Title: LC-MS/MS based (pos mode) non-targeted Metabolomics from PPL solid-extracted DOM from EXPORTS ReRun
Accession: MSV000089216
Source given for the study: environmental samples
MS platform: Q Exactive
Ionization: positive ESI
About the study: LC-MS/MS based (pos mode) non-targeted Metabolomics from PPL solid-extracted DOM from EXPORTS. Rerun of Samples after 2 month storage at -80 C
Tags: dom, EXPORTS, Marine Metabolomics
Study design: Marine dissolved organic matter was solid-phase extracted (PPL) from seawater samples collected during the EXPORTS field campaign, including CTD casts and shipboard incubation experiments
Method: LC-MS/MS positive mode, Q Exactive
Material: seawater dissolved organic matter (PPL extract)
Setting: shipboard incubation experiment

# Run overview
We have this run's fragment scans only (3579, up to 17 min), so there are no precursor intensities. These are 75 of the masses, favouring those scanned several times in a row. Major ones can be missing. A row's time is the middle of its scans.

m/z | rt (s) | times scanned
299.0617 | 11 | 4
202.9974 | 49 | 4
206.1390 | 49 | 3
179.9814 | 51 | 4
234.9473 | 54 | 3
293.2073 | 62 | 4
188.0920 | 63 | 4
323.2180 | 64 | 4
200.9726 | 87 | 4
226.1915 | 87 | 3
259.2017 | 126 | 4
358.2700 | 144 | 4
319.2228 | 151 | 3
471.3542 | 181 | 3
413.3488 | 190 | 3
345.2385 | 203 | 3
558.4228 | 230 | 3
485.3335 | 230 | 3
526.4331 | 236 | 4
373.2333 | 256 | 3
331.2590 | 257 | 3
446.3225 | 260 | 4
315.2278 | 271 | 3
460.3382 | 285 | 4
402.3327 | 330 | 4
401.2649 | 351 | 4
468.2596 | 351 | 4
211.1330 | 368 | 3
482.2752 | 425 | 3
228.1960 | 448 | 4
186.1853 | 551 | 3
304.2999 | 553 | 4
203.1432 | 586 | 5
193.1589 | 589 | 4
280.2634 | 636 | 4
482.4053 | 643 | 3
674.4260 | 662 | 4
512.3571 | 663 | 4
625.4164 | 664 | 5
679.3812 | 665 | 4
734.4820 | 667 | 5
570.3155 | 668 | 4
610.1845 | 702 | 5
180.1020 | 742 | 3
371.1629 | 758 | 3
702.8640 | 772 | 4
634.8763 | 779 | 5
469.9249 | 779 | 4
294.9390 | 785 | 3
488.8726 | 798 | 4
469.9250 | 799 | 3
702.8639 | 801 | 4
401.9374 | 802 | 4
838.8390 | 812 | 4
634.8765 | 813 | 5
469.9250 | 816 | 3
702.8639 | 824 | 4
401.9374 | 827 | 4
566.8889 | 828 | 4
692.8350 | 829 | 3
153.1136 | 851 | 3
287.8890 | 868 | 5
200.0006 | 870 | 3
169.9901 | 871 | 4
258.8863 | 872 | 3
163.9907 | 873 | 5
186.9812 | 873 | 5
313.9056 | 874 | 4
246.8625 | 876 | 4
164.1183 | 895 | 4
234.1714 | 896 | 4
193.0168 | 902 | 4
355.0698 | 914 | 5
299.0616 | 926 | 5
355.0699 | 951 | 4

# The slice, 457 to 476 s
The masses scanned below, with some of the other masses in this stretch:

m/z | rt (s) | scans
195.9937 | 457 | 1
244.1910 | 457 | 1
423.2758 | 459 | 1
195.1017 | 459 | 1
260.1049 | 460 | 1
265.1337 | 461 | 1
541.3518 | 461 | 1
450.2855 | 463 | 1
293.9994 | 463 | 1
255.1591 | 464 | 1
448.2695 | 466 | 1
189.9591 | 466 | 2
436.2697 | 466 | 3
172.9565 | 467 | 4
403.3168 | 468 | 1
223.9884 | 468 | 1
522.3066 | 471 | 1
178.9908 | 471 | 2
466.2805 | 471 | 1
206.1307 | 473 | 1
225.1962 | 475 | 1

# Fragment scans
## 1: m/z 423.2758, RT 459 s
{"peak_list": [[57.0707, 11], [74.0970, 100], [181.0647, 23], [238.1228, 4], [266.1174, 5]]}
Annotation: Formula candidates: C25H35N4O2+ 0.76. Top candidate: [M+H]+ of C25H34N4O2. Assuming C25H35N4O2+: assigned ions: 266.1174 C17H16NO2+, 238.1228 C16H16NO+, 181.0647 C13H9O+, 74.0970 C4H12N+, 57.0707 C4H9+. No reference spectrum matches.

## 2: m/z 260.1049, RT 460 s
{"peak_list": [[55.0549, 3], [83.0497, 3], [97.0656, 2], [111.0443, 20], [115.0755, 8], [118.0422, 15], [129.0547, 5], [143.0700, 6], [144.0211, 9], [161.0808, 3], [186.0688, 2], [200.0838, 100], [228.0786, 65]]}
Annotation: Mass differences fit CH4O to 228.0786, C2H4O2 to 200.0838. Fragments with one fitting formula: 129.0547 C6H9O3+, 115.0755 C6H11O2+, 111.0443 C6H7O2+. Formula candidates: C11H19NO4P+ 0.58. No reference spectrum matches.

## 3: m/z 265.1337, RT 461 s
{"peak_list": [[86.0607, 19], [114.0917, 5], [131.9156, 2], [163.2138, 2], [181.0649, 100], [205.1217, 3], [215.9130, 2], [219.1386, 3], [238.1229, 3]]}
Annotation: C17H17N2O+; most likely C17H16N2O as [M+H]+. No structure assigned. Estimated probability 0.84.
Possible structures for C17H16N2O [M+H]+ (probability):
N-(2-cyanopropan-2-yl)-4-phenylbenzamide, CC(C)(C#N)NC(=O)c1ccc(-c2ccccc2)cc1, p=0.18
none of these, p=0.82
Annotated peaks:
181.0649: C13H9O+ loss of C4H8N2
86.0607: C4H8NO+

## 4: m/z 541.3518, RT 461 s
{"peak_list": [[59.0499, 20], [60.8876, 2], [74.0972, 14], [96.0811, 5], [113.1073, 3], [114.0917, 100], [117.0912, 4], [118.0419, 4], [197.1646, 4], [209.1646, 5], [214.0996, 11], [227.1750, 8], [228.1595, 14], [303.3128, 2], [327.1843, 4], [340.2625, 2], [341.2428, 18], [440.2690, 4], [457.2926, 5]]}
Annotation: Fragments with one fitting formula: 114.0917 C6H12NO+, 96.0811 C6H10N+. Formula: undetermined. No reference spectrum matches.

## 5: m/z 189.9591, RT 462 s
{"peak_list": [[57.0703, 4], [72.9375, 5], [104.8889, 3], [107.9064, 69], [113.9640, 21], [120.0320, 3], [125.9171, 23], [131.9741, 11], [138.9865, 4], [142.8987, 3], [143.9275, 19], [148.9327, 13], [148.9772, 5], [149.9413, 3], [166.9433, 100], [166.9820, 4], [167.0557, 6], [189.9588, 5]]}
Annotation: Likely inorganic or metal-containing ion. Estimated probability 0.80.

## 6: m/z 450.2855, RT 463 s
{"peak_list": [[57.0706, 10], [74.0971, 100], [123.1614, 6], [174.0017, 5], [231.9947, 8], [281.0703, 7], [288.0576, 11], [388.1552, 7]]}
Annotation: Fragments with one fitting formula: 74.0971 C4H12N+. Formula candidates: C25H40NO6+ 0.19. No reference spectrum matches.

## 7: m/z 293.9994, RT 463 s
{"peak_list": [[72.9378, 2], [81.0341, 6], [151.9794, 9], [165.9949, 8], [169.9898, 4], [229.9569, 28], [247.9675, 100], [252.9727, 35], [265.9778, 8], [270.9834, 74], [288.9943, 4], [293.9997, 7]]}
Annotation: Likely inorganic or metal-containing ion. Estimated probability 0.80.

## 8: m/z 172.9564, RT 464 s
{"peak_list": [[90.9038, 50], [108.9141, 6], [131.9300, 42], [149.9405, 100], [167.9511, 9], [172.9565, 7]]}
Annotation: Likely inorganic or metal-containing ion. Estimated probability 0.80.

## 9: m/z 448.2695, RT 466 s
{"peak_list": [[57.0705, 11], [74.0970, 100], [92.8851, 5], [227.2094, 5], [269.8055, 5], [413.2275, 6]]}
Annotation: Formula candidates: C25H38NO6+ 0.55. Assuming C25H38NO6+: fragments: 74.0970 C4H12N+, 57.0705 C4H9+. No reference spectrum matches.

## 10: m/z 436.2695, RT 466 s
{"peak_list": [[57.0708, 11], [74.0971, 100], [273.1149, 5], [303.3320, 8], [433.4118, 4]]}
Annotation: Ion formula probably C24H38NO6+. This scan alone may not settle the call. Estimated probability 0.80.
Annotated peaks:
74.0971: C4H12N+
57.0708: C4H9+

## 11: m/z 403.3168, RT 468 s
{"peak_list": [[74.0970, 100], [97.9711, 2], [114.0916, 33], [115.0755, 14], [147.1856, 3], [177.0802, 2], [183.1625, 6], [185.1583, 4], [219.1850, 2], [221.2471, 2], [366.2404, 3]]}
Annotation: Formula candidates: C21H43N2O5+ 0.72. Top candidate: [M+H]+ of C21H42N2O5. Assuming C21H43N2O5+: assigned ions: 115.0755 C6H11O2+, 114.0916 C6H12NO+, 74.0970 C4H12N+. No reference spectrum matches.

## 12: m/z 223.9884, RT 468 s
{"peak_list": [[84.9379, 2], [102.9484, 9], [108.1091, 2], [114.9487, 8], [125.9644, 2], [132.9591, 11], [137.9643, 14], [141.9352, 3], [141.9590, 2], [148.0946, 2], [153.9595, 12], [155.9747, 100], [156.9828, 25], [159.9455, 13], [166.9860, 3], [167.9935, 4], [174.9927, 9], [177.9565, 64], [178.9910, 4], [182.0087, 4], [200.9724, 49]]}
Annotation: Likely inorganic or metal-containing ion. Estimated probability 0.80.

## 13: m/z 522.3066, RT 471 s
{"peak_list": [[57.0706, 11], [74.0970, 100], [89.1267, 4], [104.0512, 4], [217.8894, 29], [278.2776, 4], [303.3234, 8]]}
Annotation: [M+H]+ of C28H43NO8; a weak lead is CCC(C)NC(Cc1ccc(OC(=O)C(C)(C)C)c(OC(=O)C(C)(C)C)c1)(OC(=O)C(C)(C)C)C(=O)O or something close to it. This scan alone may not settle the call. Estimated probability 0.50.
Possible structures for C28H43NO8 [M+H]+ (probability):
CCC(C)NC(Cc1ccc(OC(=O)C(C)(C)C)c(OC(=O)C(C)(C)C)c1)(OC(=O)C(C)(C)C)C(=O)O, p=0.13
CCC(C)NC(Cc1ccc(OC(=O)C(C)(C)C)c(OC(=O)C(C)(C)C)c1)(OC(=O)C(C)CC)C(=O)O, p=0.03
none of these, p=0.84
Annotated peaks:
74.0970: C4H12N+
57.0706: C4H9+

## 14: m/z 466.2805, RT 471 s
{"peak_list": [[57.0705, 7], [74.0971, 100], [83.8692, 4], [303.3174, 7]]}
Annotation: Ion formula probably C25H40NO7+. This ion alone may not settle the call. Estimated probability 0.52.
Annotated peaks:
74.0971: C4H12N+
57.0705: C4H9+

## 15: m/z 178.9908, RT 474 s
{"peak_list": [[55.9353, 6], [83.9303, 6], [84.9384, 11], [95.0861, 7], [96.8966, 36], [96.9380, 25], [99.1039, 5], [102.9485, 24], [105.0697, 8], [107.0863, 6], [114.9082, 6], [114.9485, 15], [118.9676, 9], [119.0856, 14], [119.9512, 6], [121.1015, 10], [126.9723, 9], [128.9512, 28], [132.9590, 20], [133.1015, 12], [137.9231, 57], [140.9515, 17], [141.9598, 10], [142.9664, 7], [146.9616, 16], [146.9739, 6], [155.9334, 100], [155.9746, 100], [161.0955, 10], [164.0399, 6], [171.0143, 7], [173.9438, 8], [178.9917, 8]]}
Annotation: Likely inorganic or metal-containing ion. Estimated probability 0.80.

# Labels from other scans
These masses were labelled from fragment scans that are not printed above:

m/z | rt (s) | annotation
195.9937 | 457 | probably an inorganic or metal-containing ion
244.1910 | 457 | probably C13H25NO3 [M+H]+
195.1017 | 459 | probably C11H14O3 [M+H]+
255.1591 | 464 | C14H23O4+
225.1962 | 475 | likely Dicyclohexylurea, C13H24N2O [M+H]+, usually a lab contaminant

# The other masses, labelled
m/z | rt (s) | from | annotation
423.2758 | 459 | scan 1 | unlabelled
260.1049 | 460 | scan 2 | unlabelled
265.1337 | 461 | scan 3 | probably C17H16N2O [M+H]+
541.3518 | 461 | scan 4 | unlabelled
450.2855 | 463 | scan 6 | unlabelled
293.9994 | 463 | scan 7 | probably an inorganic or metal-containing ion
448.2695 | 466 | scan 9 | unlabelled
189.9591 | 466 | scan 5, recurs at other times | probably an inorganic or metal-containing ion (perhaps background, or a peak's tail)
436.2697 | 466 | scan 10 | tentatively C24H38NO6+
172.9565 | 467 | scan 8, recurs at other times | probably an inorganic or metal-containing ion (perhaps background, or a peak's tail)
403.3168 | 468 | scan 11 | unlabelled
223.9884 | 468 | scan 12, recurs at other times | probably an inorganic or metal-containing ion (perhaps background, or a peak's tail)
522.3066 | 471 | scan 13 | tentatively CCC(C)NC(Cc1ccc(OC(=O)C(C)(C)C)c(OC(=O)C(C)(C)C)c1)(OC(=O)C(C)(C)C)C(=O)O or an isomer, C28H43NO8 [M+H]+
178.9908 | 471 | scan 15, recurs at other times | probably an inorganic or metal-containing ion (perhaps background, or a peak's tail)
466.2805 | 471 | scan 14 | tentatively C25H40NO7+
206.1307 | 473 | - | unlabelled